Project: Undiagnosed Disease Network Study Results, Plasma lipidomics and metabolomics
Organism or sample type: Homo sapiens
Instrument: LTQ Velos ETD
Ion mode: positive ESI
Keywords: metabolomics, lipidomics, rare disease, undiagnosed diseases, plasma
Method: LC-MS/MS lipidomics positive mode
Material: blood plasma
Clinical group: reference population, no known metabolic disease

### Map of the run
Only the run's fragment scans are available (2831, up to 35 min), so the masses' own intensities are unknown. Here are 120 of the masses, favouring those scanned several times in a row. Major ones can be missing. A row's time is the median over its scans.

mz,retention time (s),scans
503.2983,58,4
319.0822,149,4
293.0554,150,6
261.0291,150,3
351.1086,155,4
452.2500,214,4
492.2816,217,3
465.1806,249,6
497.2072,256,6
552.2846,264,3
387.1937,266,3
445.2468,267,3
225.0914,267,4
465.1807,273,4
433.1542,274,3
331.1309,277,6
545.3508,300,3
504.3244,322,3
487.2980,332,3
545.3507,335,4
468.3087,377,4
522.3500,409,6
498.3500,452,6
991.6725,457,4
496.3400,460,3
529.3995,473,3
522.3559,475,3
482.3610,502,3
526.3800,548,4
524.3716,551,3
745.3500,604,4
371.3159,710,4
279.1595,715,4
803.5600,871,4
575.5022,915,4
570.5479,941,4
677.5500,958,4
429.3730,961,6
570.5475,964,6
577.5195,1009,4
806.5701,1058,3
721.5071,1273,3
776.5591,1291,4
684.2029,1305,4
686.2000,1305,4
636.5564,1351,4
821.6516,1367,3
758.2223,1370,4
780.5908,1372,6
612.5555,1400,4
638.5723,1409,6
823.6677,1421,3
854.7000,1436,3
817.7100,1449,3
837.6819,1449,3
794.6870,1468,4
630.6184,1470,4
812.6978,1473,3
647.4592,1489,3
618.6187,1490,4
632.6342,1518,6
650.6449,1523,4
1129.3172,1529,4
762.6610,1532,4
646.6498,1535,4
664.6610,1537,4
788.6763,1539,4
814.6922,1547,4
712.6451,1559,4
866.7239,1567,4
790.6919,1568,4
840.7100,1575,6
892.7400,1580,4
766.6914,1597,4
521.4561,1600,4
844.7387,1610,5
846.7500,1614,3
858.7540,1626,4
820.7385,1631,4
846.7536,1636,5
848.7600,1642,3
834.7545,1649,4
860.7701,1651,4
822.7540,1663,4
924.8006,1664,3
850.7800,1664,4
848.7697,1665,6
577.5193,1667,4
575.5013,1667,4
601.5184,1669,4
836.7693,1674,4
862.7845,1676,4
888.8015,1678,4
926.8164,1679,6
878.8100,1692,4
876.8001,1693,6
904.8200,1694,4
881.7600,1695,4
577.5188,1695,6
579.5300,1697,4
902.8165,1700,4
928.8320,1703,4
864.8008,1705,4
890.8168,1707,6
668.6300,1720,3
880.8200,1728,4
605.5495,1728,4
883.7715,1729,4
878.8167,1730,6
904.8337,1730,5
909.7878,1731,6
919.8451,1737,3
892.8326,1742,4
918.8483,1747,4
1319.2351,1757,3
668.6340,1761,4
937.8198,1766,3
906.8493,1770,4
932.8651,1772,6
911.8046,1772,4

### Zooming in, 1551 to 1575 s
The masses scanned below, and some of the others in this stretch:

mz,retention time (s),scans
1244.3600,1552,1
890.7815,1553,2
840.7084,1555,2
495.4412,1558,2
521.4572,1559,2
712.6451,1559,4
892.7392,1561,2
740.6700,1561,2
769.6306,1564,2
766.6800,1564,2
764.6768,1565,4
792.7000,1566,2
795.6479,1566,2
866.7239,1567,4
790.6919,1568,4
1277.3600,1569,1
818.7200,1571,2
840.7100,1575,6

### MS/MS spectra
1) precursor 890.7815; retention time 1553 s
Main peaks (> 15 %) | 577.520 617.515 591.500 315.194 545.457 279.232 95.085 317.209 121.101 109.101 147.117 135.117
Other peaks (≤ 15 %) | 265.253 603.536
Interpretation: Best ion formula, uncertain: C55H104NO7+.
Peaks:
  95.085 C7H11+
  109.101 C8H13+
  121.101 C9H13+
  135.117 C10H15+
  147.117 C11H15+
  265.253 C18H33O+
  279.232 C18H31O2+
  545.457 C35H61O4+
  577.520 C37H69O4+
  591.500 C37H67O5+
  603.536 C39H71O4+
  617.515 C39H69O5+

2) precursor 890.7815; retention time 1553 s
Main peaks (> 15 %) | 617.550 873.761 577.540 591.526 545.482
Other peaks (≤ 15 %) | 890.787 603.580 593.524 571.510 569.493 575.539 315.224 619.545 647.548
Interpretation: Best ion formula, uncertain: C55H104NO7+. This scan alone may not settle the call.

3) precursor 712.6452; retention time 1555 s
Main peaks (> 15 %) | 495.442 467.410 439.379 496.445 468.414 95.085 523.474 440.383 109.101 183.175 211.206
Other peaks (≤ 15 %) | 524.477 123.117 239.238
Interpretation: Level 3: TG 40:0 | C43H82O6 | [M+NH4]+. Only the total of carbons and double bonds is known.
Peaks:
  95.085 C7H11+
  109.101 C8H13+
  123.117 C9H15+
  183.175 C12H23O+
  211.206 C14H27O+
  239.238 C16H31O+
  439.379 C27H51O4+
  467.410 C29H55O4+
  495.442 C31H59O4+
  523.474 C33H63O4+ (C10H23NO2 lost)

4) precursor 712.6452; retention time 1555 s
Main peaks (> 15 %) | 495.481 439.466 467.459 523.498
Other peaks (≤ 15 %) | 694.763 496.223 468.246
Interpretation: Ion formula C43H86NO6+; adduct and structure open. This scan alone may not settle the call. Much of the strong signal is not assigned to this ion.

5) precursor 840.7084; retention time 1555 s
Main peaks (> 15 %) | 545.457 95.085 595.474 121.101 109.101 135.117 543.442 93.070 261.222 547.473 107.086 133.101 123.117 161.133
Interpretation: Level 3: TG 50:6 | C53H90O6 | [M+NH4]+. Sum composition; the individual chains are not resolved.
Peaks:
  93.070 C7H9+
  95.085 C7H11+
  107.086 C8H11+
  109.101 C8H13+
  121.101 C9H13+
  123.117 C9H15+
  133.101 C10H13+
  135.117 C10H15+
  161.133 C12H17+
  261.222 C18H29O+
  543.442 C35H59O4+
  545.457 C35H61O4+
  547.473 C35H63O4+
  595.474 C39H63O4+

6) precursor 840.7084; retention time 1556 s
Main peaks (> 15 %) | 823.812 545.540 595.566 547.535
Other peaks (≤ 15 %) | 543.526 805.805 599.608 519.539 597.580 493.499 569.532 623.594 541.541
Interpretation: Best ion formula, uncertain: C53H94NO6+. This scan alone may not settle the call. Much of the strong signal is not assigned to this ion.

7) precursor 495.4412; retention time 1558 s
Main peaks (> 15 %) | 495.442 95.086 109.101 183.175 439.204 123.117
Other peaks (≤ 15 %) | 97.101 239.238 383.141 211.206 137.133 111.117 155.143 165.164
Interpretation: Best ion formula, uncertain: C31H59O4+.
Peaks:
  95.086 C7H11+
  97.101 C7H13+
  109.101 C8H13+
  111.117 C8H15+
  123.117 C9H15+
  137.133 C10H17+
  155.143 C10H19O+
  165.164 C12H21+
  183.175 C12H23O+
  211.206 C14H27O+
  239.238 C16H31O+
  495.442 precursor

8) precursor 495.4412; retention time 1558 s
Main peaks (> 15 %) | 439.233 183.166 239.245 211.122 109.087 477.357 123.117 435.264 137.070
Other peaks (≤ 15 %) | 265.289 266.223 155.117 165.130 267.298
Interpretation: Ion formula C31H59O4+; adduct and structure open. This scan alone may not settle the call.

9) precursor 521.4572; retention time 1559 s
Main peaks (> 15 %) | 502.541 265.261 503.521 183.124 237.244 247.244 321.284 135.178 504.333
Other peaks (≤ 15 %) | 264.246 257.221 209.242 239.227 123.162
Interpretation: Ion formula C33H61O4+; adduct and structure open. This scan alone may not settle the call. Much of the strong signal is not assigned to this ion.

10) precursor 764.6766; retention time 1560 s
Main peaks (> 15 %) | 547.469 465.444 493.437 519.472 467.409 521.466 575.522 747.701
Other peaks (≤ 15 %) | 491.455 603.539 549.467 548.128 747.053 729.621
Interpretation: Ion formula C47H90NO6+; adduct and structure open.

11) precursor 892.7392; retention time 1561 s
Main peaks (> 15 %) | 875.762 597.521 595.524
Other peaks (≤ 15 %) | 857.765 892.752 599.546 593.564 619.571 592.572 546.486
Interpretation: Best ion formula, uncertain: C57H98NO6+. Much of the strong signal is not assigned to this ion.

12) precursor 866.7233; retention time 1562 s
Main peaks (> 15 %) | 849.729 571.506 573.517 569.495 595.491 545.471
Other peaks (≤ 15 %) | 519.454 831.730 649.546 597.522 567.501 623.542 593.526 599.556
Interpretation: Best ion formula, uncertain: C55H96NO6+.

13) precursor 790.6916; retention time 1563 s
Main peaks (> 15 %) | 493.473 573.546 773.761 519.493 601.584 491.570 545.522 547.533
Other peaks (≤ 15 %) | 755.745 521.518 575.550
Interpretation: Ion formula C49H92NO6+; adduct and structure open. This scan alone may not settle the call.

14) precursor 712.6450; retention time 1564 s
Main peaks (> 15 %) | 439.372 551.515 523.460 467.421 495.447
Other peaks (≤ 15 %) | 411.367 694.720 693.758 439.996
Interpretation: Ion formula C43H86NO6+; adduct and structure open.

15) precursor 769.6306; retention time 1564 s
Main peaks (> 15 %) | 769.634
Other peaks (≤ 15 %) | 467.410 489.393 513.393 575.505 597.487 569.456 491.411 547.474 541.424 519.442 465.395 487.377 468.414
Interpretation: Likely formula C47H86O6 ([M+Na]+, ion C47H86NaO6+). Class: Glycerolipids.
Peaks:
  465.395 C29H53O4+
  467.410 C29H55O4+
  491.411 C31H55O4+
  513.393 C31H54NaO4+
  519.442 C33H59O4+
  541.424 C33H58NaO4+
  547.474 C35H63O4+
  569.456 C35H62NaO4+
  597.487 C37H66NaO4+ (C10H20O2 lost)
  769.634 precursor

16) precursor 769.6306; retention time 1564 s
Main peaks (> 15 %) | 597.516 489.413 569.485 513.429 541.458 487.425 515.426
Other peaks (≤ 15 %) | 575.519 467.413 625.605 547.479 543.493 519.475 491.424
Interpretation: Ion formula C47H86NaO6+; adduct and structure open. This scan alone may not settle the call.

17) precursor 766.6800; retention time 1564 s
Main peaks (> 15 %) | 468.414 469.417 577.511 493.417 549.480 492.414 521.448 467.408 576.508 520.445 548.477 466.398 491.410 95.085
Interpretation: Best ion formula, uncertain: C47H90NO6+. The selected precursor is its M+2 isotope peak.

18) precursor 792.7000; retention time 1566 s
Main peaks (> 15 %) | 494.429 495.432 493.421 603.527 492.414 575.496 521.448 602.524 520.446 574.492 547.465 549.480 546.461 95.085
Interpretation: Small ions: 95.085 C7H11+.

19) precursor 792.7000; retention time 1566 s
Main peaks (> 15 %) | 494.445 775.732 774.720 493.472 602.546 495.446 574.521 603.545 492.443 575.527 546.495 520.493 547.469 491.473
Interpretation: Best ion formula, uncertain: C49H92NO6+. The selected precursor is its M+2 isotope peak.

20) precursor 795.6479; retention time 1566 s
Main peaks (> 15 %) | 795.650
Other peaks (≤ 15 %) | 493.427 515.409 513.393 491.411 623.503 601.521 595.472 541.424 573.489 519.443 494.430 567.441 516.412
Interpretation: Likely formula C49H88O6 ([M+Na]+, ion C49H88NaO6+). Class: Glycerolipids.
Peaks:
  491.411 C31H55O4+
  493.427 C31H57O4+
  519.443 C33H59O4+
  567.441 C35H60NaO4+
  573.489 C37H65O4+
  595.472 C37H64NaO4+
  601.521 C39H69O4+ (C10H19NaO2 lost)
  623.503 C39H68NaO4+ (C10H20O2 lost)
  795.650 precursor

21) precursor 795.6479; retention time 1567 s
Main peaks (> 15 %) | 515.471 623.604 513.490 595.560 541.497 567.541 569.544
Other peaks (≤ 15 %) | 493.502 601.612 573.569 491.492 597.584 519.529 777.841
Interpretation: Best ion formula, uncertain: C49H88NaO6+. This scan alone may not settle the call.

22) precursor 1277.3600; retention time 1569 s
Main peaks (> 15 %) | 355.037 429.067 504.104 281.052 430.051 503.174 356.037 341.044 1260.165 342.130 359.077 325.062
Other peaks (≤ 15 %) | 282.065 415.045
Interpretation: Reads as siloxane background ion. This scan alone may not settle the call.

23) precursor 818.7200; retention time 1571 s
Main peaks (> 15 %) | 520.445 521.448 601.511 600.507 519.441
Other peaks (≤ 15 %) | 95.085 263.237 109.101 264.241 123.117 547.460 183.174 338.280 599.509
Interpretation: Small ions: 123.117 C9H15+, 109.101 C8H13+, 95.085 C7H11+.

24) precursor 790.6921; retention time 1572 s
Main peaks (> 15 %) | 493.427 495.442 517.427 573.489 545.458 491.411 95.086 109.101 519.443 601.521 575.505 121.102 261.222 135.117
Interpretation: Elutes with scan 20, and the two masses fit one molecule, C49H88O6, as [M+Na]+ there and [M+NH4]+ here. [M+NH4]+ of TG 46:3, C49H88O6 (rule-based lipid annotation). Sum composition; the individual chains are not resolved.
Peaks:
  95.086 C7H11+
  109.101 C8H13+
  121.102 C9H13+
  135.117 C10H15+
  261.222 C18H29O+
  491.411 C31H55O4+
  493.427 C31H57O4+
  495.442 C31H59O4+
  517.427 C33H57O4+
  519.443 C33H59O4+
  545.458 C35H61O4+
  573.489 C37H65O4+
  575.505 C37H67O4+
  601.521 C39H69O4+ (C10H23NO2 lost)

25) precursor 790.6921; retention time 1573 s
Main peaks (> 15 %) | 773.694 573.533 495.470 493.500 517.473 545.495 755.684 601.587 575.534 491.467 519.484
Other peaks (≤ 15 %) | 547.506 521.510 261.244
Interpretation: Comes out with scan 20, and together they fit one molecule, C49H88O6, as [M+Na]+ there and [M+NH4]+ here. So this ion is probably C49H92NO6+.

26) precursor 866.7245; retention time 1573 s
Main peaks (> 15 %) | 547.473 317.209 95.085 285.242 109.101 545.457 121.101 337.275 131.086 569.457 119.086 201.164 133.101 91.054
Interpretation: [M+NH4]+ of TG 52:7, C55H92O6 (rule-based lipid annotation). Sum composition; the individual chains are not resolved.
Peaks:
  91.054 C7H7+
  95.085 C7H11+
  109.101 C8H13+
  119.086 C9H11+
  121.101 C9H13+
  131.086 C10H11+
  133.101 C10H13+
  201.164 C15H21+
  285.242 C17H33O3+
  337.275 C21H37O3+
  545.457 C35H61O4+
  547.473 C35H63O4+
  569.457 C37H61O4+

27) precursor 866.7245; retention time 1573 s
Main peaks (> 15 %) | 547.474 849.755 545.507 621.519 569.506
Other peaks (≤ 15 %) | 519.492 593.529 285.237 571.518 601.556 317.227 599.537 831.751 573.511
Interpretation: Likely formula C55H92O6 ([M+NH4]+, ion C55H96NO6+).
Peaks:
  317.227 C24H29+
  519.492 C38H63+
  545.507 C40H65+
  547.474 C35H63O4+
  573.511 C34H69O6+
  593.529 C41H69O2+
  601.556 C40H73O3+

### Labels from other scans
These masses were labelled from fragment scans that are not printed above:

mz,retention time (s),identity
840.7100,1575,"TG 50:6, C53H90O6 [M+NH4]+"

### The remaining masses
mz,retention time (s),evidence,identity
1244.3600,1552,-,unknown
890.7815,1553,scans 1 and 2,tentatively C55H104NO7+
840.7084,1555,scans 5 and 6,"TG 50:6, C53H90O6 [M+NH4]+"
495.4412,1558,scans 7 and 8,tentatively C31H59O4+
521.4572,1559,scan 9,probably C33H61O4+ (the spectrum may be mixed)
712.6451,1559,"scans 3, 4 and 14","TG 40:0, C43H82O6 [M+NH4]+"
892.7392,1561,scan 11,tentatively C57H98NO6+ (the spectrum may be mixed)
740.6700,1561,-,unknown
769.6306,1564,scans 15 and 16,probably C47H86O6 [M+Na]+
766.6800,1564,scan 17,perhaps an isotope peak of C47H90NO6+
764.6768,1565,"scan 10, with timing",probably [M+NH4]+ of the molecule that gives 769.6306 (C47H86O6)
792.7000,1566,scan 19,perhaps an isotope peak of C49H92NO6+
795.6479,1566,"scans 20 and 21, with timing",probably [M+Na]+ of the molecule that gives 790.6919 (TG 46:3)
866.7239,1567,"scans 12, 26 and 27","TG 52:7, C55H92O6 [M+NH4]+"
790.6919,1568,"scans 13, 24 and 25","TG 46:3, C49H88O6 [M+NH4]+"
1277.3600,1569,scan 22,probably a siloxane background ion
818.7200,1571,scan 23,unknown

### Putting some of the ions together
- At 1564 s, 2 masses probably come from one molecule, C47H86O6: 769.6306 [M+Na]+ and 764.6768 [M+NH4]+.
- At 1568 s, 2 masses probably come from one molecule, TG 46:3 (C49H88O6): 790.6919 [M+NH4]+ and 795.6479 [M+Na]+.